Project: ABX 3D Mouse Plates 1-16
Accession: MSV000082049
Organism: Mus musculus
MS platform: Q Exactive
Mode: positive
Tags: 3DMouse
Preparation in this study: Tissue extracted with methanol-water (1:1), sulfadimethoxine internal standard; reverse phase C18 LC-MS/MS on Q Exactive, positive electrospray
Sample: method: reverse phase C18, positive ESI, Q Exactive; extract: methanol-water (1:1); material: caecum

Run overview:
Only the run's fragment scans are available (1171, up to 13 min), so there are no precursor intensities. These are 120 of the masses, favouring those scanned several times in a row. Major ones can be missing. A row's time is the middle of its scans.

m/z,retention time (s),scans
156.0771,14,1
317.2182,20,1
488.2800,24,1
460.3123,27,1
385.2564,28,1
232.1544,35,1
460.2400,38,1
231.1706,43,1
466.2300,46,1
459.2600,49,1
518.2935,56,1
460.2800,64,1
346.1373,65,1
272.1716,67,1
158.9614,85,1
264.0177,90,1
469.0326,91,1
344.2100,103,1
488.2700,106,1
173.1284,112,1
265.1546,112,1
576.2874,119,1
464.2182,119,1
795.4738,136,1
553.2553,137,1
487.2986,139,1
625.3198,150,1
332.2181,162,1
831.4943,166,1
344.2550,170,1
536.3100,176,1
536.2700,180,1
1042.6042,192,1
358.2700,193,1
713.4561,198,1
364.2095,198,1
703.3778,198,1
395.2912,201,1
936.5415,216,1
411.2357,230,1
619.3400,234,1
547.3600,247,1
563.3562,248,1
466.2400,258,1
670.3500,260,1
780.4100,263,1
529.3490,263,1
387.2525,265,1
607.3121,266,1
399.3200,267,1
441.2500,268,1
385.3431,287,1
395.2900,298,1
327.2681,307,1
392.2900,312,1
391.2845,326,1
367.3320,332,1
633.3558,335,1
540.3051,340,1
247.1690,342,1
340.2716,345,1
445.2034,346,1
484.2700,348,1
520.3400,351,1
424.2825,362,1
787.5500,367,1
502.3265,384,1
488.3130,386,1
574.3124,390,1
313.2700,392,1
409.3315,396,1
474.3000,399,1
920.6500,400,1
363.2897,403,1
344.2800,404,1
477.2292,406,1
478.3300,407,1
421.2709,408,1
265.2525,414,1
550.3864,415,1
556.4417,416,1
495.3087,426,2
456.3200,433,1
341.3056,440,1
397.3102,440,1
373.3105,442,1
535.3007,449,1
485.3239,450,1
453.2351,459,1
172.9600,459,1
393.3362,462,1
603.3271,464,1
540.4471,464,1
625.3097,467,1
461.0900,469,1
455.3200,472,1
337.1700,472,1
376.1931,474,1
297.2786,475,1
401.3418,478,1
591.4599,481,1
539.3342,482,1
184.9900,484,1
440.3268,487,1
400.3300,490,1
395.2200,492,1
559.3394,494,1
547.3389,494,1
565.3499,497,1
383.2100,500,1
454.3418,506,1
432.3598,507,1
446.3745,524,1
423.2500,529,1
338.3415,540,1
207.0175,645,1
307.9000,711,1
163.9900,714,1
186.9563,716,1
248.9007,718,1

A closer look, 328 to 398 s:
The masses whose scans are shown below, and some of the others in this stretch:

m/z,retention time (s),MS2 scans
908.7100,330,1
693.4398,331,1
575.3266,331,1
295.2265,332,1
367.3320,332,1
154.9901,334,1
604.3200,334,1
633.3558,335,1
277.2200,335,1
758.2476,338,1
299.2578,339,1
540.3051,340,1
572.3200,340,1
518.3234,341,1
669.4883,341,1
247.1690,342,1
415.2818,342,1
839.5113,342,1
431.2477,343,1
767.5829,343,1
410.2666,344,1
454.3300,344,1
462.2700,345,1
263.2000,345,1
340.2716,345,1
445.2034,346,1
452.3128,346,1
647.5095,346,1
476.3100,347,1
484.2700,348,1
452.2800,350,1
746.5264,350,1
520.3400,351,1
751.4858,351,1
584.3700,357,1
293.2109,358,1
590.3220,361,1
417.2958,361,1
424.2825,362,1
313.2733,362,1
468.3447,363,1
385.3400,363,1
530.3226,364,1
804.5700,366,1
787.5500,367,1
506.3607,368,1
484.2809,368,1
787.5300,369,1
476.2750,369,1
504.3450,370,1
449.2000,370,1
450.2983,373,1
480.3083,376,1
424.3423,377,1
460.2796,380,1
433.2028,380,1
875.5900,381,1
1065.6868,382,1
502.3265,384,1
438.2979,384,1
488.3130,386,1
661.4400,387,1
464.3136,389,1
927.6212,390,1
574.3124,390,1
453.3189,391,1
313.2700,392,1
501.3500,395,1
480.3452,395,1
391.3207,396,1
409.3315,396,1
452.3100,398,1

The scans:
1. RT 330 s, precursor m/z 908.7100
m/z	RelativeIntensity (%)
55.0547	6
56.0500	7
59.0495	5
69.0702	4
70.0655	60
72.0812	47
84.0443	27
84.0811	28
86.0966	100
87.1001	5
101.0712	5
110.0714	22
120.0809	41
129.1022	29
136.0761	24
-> Fragments with one fitting formula: 136.0761 C8H10NO+, 129.1022 C6H13N2O+, 120.0809 C8H10N+, 110.0714 C5H8N3+, 101.0712 C4H9N2O+, 86.0966 C5H12N+, 84.0811 C5H10N+, 84.0443 C4H6NO+, 72.0812 C4H10N+, 70.0655 C4H8N+, 56.0500 C3H6N+, 55.0547 C4H7+.

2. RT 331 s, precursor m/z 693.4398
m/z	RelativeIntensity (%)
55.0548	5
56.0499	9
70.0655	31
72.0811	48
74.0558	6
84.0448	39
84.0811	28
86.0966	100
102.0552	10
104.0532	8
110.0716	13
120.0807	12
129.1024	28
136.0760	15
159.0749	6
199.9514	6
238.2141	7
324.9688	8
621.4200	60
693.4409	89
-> Fragments with one fitting formula: 136.0760 C8H10NO+, 129.1024 C6H13N2O+, 120.0807 C8H10N+, 110.0716 C5H8N3+, 102.0552 C4H8NO2+, 86.0966 C5H12N+, 84.0811 C5H10N+, 84.0448 C4H6NO+, 72.0811 C4H10N+, 70.0655 C4H8N+, 56.0499 C3H6N+, 55.0548 C4H7+.

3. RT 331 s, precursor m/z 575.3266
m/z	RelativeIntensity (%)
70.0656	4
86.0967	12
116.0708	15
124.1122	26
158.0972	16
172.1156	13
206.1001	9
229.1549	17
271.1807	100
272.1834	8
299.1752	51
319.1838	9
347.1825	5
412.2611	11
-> Fragments with one fitting formula: 158.0972 C11H12N+, 124.1122 C8H14N+, 116.0708 C5H10NO2+, 86.0967 C5H12N+. Candidate ion formulas, none certain: C30H47N4O5S+ 0.09.

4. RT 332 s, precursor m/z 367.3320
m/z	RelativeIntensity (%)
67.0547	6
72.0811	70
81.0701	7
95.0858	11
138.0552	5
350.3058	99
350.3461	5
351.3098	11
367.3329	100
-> Tentatively the lipid FA 18:2;O amide of putrescine (C22H42N2O2, [M+H]+). Estimated probability 0.70.
Annotated peaks:
  67.0547 = C5H7+
  72.0811 = C4H10N+
  81.0701 = C6H9+
  95.0858 = C7H11+
  138.0552 = C7H8NO2+
  350.3058 = C22H40NO2+ (NH3 lost)
  367.3329 = C22H43N2O2+ precursor

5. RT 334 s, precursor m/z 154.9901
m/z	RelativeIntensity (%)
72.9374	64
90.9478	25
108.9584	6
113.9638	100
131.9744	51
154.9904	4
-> Likely inorganic or metal-containing ion. Estimated probability 0.80.

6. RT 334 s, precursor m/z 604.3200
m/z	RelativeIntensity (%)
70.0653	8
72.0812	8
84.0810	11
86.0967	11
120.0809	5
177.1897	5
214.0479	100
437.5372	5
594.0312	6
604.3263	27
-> Fragments with one fitting formula: 86.0967 C5H12N+, 84.0810 C5H10N+, 72.0812 C4H10N+, 70.0653 C4H8N+.

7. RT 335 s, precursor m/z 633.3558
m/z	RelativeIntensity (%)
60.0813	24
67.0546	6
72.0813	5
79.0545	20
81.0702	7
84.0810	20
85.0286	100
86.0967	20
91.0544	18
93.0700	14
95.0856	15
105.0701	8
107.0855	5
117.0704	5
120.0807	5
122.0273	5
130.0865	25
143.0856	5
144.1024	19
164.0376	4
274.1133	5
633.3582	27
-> Fragments with one fitting formula: 144.1024 C7H14NO2+, 143.0856 C11H11+, 130.0865 C6H12NO2+, 107.0855 C8H11+, 105.0701 C8H9+, 95.0856 C7H11+, 93.0700 C7H9+, 91.0544 C7H7+, 86.0967 C5H12N+, 85.0286 C4H5O2+, 84.0810 C5H10N+, 81.0702 C6H9+, 79.0545 C6H7+, 72.0813 C4H10N+, 67.0546 C5H7+, 60.0813 C3H10N+. Candidate ion formulas, none certain: C34H53N2O7S+ 0.18.

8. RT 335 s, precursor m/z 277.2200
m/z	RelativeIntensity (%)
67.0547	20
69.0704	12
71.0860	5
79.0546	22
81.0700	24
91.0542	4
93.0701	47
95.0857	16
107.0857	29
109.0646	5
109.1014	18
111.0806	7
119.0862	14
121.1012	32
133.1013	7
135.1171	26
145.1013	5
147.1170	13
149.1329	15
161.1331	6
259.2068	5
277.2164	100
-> Fragments with one fitting formula: 71.0860 C5H11+, 69.0704 C5H9+, 67.0547 C5H7+. Candidate ion formulas, none certain: C15H33O2S+ 0.23.

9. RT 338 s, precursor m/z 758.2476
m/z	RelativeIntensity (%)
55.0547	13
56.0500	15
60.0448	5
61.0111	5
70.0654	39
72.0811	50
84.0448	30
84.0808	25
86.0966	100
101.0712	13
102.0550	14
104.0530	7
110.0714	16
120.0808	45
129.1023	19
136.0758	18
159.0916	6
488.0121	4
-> Fragments with one fitting formula: 159.0916 C10H11N2+, 136.0758 C8H10NO+, 129.1023 C6H13N2O+, 120.0808 C8H10N+, 110.0714 C5H8N3+, 102.0550 C4H8NO2+, 101.0712 C4H9N2O+, 86.0966 C5H12N+, 84.0808 C5H10N+, 84.0448 C4H6NO+, 72.0811 C4H10N+, 70.0654 C4H8N+, 60.0448 C2H6NO+, 56.0500 C3H6N+, 55.0547 C4H7+.

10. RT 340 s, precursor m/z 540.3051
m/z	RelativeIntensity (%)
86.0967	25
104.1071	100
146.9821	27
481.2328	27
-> Likely formula C26H48NO7P ([M+Na]+, ion C26H48NNaO7P+). Estimated probability 0.97.
Annotated peaks:
  86.0967 = C5H12N+
  104.1071 = C5H14NO+
  146.9821 = C2H5NaO4P+
  481.2328 = C23H39NaO7P+ (C3H9N lost)

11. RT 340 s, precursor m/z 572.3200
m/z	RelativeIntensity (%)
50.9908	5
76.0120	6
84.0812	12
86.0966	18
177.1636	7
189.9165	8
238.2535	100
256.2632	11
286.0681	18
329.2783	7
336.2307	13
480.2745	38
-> Fragments with one fitting formula: 86.0966 C5H12N+, 84.0812 C5H10N+.

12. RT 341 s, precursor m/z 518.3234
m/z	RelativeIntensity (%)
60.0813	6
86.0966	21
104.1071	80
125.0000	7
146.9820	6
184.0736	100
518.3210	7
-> Elutes with scan 10, and the two masses fit one molecule, C26H48NO7P, as [M+Na]+ there and [M+H]+ here. The ion is then C26H49NO7P+.
Annotated peaks:
  60.0813 = C3H10N+
  86.0966 = C5H12N+
  104.1071 = C5H14NO+
  125.0000 = C2H6O4P+
  184.0736 = C5H15NO4P+
  518.3210 = C26H49NO7P+ precursor

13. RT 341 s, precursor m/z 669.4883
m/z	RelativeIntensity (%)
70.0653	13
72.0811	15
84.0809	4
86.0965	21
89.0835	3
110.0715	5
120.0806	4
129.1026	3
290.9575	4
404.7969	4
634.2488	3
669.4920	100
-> Fragments with one fitting formula: 129.1026 C6H13N2O+, 120.0806 C8H10N+, 110.0715 C5H8N3+, 86.0965 C5H12N+, 84.0809 C5H10N+, 72.0811 C4H10N+, 70.0653 C4H8N+. Candidate ion formulas, none certain: C34H65N6O7+ 0.09.

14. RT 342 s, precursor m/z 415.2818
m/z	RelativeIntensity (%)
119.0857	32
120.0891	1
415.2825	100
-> Likely formula C24H40O4 ([M+Na]+, ion C24H40NaO4+). Estimated probability 0.81.
Annotated peaks:
  119.0857 = C9H11+
  415.2825 = C24H40NaO4+ precursor
Possible structures for C24H40O4 [M+Na]+ (probability):
  Deoxycholic acid, CC(CCC(=O)O)C1CCC2C3CCC4CC(O)CCC4(C)C3CC(O)C12C 10%
  CCCCC(C)CC(O)C=CC1C(O)CC2C=C(CCCCC(=O)OC)CC21 5%
  Hyodeoxycholic acid, CC(CCC(=O)O)C1CCC2C3CC(O)C4CC(O)CCC4(C)C3CCC12C 5%
  ChenoDeoxyCholic acid, CC(CCC(=O)O)C1CCC2C3C(O)CC4CC(O)CCC4(C)C3CCC12C 3%
  COC(=O)CC(C)C1CCC2C3C(O)CC4CC(O)CCC4(C)C3CCC12C 3%
  none of these 74%

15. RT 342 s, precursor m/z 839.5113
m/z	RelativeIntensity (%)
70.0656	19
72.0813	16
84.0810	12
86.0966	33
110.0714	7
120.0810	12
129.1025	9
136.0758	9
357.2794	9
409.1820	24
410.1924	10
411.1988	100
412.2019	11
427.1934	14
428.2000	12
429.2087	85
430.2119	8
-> Fragments with one fitting formula: 136.0758 C8H10NO+, 129.1025 C6H13N2O+, 120.0810 C8H10N+, 110.0714 C5H8N3+, 86.0966 C5H12N+, 84.0810 C5H10N+, 72.0813 C4H10N+, 70.0656 C4H8N+.

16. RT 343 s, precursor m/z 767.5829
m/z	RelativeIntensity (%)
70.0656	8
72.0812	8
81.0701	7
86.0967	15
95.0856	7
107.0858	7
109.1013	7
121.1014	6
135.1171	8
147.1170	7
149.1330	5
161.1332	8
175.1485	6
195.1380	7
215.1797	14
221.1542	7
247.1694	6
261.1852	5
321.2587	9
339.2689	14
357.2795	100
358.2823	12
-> Fragments with one fitting formula: 161.1332 C12H17+, 149.1330 C11H17+, 147.1170 C11H15+, 135.1171 C10H15+, 121.1014 C9H13+, 109.1013 C8H13+, 107.0858 C8H11+, 95.0856 C7H11+, 86.0967 C5H12N+, 81.0701 C6H9+, 72.0812 C4H10N+, 70.0656 C4H8N+.

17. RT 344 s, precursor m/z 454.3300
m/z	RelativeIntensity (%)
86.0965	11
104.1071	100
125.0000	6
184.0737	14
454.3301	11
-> Probably LPC O-14:0, C22H48NO6P, as [M+H]+. Estimated probability 0.81.
Annotated peaks:
  86.0965 = C5H12N+
  104.1071 = C5H14NO+
  125.0000 = C2H6O4P+
  184.0737 = C5H15NO4P+
  454.3301 = C22H49NO6P+ precursor

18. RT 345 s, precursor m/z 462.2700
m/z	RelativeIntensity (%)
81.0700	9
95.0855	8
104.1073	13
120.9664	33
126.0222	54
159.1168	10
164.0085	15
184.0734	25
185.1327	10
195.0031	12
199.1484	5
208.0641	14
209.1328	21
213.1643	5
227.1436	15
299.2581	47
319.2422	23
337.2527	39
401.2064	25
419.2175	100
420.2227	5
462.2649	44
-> Fragments with one fitting formula: 159.1168 C12H15+, 104.1073 C5H14NO+, 95.0855 C7H11+, 81.0700 C6H9+.

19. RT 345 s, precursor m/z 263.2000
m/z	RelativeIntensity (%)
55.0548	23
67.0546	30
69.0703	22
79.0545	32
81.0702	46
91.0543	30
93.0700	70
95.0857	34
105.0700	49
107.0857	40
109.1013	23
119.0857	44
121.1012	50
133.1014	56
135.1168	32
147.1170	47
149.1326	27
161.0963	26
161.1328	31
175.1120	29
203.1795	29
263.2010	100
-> Tentatively the lipid FA 17:3;O (C17H28O3, [M+H-H2O]+). Estimated probability 0.68.
Annotated peaks:
  55.0548 = C4H7+
  67.0546 = C5H7+
  69.0703 = C5H9+
  79.0545 = C6H7+
  81.0702 = C6H9+
  91.0543 = C7H7+
  93.0700 = C7H9+
  95.0857 = C7H11+
  105.0700 = C8H9+
  107.0857 = C8H11+
  109.1013 = C8H13+
  119.0857 = C9H11+
  121.1012 = C9H13+
  133.1014 = C10H13+
  135.1168 = C10H15+
  147.1170 = C11H15+
  149.1326 = C11H17+
  161.0963 = C11H13O+
  161.1328 = C12H17+
  175.1120 = C12H15O+ (C5H12O lost)
  203.1795 = C15H23+ (C2H4O2 lost)
  263.2010 = C17H27O2+ precursor

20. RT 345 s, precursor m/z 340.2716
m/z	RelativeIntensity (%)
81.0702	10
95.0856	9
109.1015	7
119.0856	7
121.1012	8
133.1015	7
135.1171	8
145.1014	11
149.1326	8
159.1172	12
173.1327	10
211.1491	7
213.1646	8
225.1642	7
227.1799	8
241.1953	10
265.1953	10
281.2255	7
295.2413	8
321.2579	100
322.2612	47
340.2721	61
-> Fragments with one fitting formula: 173.1327 C13H17+, 159.1172 C12H15+, 149.1326 C11H17+, 145.1014 C11H13+, 135.1171 C10H15+, 133.1015 C10H13+, 121.1012 C9H13+, 119.0856 C9H11+, 109.1015 C8H13+, 95.0856 C7H11+, 81.0702 C6H9+.

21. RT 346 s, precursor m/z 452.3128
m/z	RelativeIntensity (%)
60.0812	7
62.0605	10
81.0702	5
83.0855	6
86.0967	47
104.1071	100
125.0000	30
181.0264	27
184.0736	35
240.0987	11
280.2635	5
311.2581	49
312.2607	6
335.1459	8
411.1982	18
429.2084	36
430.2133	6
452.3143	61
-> Likely formula C22H46NO6P ([M+H]+, ion C22H47NO6P+). A better scan would help confirm this. Estimated probability 0.72.
Annotated peaks:
  60.0812 = C3H10N+
  62.0605 = C2H8NO+
  81.0702 = C6H9+
  83.0855 = C6H11+
  86.0967 = C5H12N+
  104.1071 = C5H14NO+
  125.0000 = C2H6O4P+
  181.0264 = C5H10O5P+
  184.0736 = C5H15NO4P+
  240.0987 = C8H19NO5P+
  280.2635 = C18H34NO+
  311.2581 = C19H35O3+
  452.3143 = C22H47NO6P+ precursor

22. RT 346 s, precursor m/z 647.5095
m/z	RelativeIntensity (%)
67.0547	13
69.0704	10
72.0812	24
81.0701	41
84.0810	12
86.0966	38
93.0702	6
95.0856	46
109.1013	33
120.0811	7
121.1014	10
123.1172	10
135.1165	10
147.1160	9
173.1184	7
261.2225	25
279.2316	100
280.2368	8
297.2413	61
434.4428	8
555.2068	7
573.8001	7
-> Fragments with one fitting formula: 135.1165 C10H15+, 123.1172 C9H15+, 121.1014 C9H13+, 120.0811 C8H10N+, 109.1013 C8H13+, 95.0856 C7H11+, 93.0702 C7H9+, 86.0966 C5H12N+, 84.0810 C5H10N+, 81.0701 C6H9+, 72.0812 C4H10N+, 69.0704 C5H9+, 67.0547 C5H7+.

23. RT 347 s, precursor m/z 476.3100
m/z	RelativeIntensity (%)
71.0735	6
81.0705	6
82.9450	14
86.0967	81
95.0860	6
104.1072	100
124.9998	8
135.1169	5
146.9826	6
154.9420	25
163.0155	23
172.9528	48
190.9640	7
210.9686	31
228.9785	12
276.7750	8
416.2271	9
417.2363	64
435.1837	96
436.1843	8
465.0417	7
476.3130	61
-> Tentative composition C22H48NNaO6P+. A better scan would help confirm this.

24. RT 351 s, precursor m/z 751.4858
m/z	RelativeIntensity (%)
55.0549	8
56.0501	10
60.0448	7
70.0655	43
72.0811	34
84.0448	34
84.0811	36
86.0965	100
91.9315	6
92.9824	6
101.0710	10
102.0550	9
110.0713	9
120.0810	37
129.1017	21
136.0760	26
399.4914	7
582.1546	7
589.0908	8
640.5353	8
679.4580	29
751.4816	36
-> Fragments with one fitting formula: 136.0760 C8H10NO+, 120.0810 C8H10N+, 110.0713 C5H8N3+, 102.0550 C4H8NO2+, 101.0710 C4H9N2O+, 86.0965 C5H12N+, 84.0811 C5H10N+, 84.0448 C4H6NO+, 72.0811 C4H10N+, 70.0655 C4H8N+, 60.0448 C2H6NO+, 56.0501 C3H6N+, 55.0549 C4H7+.

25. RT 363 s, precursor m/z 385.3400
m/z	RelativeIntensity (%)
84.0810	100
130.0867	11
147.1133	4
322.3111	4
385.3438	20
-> Likely Ornithine-C17:0, CCCCCCCCCCCCCCCCC(=O)NC(CCCN)C(=O)O or a close isomer (C22H44N2O3, [M+H]+). Estimated probability 0.85.
Annotated peaks:
  84.0810 = C5H10N+
  130.0867 = C6H12NO2+
  147.1133 = C6H15N2O2+
  322.3111 = C21H40NO+ (CH5NO2 lost)
  385.3438 = C22H45N2O3+ precursor

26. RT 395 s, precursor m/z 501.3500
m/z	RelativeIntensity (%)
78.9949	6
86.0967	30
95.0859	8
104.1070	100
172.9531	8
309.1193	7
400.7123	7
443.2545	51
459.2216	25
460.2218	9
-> Fragments with one fitting formula: 104.1070 C5H14NO+, 95.0859 C7H11+, 86.0967 C5H12N+.

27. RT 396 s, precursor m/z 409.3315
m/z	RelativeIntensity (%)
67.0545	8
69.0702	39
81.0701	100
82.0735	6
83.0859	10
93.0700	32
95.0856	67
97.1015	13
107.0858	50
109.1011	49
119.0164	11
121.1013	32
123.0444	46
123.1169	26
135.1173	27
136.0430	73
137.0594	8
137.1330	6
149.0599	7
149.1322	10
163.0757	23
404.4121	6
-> Likely formula C25H44O4 ([M+H]+, ion C25H45O4+). A better scan would help confirm this. Estimated probability 0.92.
Annotated peaks:
  67.0545 = C5H7+
  69.0702 = C5H9+
  81.0701 = C6H9+
  83.0859 = C6H11+
  93.0700 = C7H9+
  95.0856 = C7H11+
  97.1015 = C7H13+
  107.0858 = C8H11+
  109.1011 = C8H13+
  121.1013 = C9H13+
  123.0444 = C7H7O2+
  123.1169 = C9H15+
  135.1173 = C10H15+
  137.0594 = C8H9O2+
  137.1330 = C10H17+
  149.0599 = C9H9O2+
  149.1322 = C11H17+
  163.0757 = C10H11O2+

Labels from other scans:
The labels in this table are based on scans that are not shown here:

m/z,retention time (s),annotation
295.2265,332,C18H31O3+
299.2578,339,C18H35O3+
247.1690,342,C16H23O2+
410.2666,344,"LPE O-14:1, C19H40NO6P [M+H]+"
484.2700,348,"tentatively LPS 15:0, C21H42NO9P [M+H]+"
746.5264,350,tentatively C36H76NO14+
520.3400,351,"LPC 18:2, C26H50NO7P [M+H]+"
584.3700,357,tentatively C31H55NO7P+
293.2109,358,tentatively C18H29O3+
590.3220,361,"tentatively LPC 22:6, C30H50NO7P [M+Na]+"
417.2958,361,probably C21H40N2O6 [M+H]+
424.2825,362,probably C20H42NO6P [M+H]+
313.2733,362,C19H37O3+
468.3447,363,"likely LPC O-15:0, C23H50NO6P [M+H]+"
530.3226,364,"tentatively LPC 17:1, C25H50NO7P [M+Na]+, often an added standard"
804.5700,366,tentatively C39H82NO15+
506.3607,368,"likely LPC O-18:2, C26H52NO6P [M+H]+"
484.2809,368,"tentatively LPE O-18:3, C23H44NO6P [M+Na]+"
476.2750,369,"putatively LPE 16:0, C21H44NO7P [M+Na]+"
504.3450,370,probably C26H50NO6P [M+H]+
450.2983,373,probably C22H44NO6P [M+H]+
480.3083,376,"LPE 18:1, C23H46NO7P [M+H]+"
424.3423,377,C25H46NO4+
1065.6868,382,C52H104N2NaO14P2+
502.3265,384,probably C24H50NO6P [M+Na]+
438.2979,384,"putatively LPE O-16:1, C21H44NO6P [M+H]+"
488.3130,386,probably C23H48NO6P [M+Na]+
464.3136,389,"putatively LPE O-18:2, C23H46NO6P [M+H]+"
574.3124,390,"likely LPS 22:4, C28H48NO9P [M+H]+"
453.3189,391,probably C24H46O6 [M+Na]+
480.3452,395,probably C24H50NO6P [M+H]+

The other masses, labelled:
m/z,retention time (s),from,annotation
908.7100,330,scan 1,no label
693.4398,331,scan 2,no label
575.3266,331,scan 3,no label
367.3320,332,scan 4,"tentatively FA 18:2;O amide of putrescine, C22H42N2O2 [M+H]+"
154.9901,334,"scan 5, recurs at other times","probably an inorganic or metal-containing ion (perhaps background, or a peak's tail)"
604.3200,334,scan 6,no label
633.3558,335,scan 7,no label
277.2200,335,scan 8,no label
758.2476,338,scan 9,no label
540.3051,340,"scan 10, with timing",probably [M+Na]+ of the molecule that gives 518.3234 (C26H48NO7P)
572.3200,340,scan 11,no label
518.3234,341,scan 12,probably C26H48NO7P [M+H]+
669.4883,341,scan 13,no label
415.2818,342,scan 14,probably C24H40O4 [M+Na]+
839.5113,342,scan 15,no label
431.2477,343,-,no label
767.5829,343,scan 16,no label
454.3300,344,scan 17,"likely LPC O-14:0, C22H48NO6P [M+H]+"
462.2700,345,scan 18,no label
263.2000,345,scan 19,"tentatively FA 17:3;O, C17H28O3 [M+H-H2O]+"
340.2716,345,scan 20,no label
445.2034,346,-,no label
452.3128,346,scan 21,probably C22H46NO6P [M+H]+
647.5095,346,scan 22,no label
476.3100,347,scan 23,tentatively C22H48NNaO6P+
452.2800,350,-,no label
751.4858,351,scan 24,no label
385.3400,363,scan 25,"likely Ornithine-C17:0 or an isomer, C22H44N2O3 [M+H]+"
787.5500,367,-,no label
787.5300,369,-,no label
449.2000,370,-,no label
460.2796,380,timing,probably [M+Na]+ of the molecule that gives 438.2979 (putatively LPE O-16:1)
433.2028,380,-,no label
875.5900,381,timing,probably [2M+H]+ of the molecule that gives 438.2979 (putatively LPE O-16:1)
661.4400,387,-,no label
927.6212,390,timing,probably [2M+H]+ of the molecule that gives 464.3136 (putatively LPE O-18:2)
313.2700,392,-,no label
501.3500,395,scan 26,no label
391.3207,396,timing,probably [M+H-H2O]+ of the molecule that gives 409.3315 (C25H44O4)
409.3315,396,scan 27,probably C25H44O4 [M+H]+
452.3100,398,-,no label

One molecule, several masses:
- At 341 s, 2 masses probably come from one molecule, C26H48NO7P: 518.3234 [M+H]+ and 540.3051 [M+Na]+.
- At 384 s, 3 masses probably come from one molecule, putatively LPE O-16:1 (C21H44NO6P): 438.2979 [M+H]+, 460.2796 [M+Na]+ and 875.5900 [2M+H]+.
- At 389 s, 2 masses probably come from one molecule, putatively LPE O-18:2 (C23H46NO6P): 464.3136 [M+H]+ and 927.6212 [2M+H]+.
- At 396 s, 2 masses probably come from one molecule, C25H44O4: 409.3315 [M+H]+ and 391.3207 [M+H-H2O]+.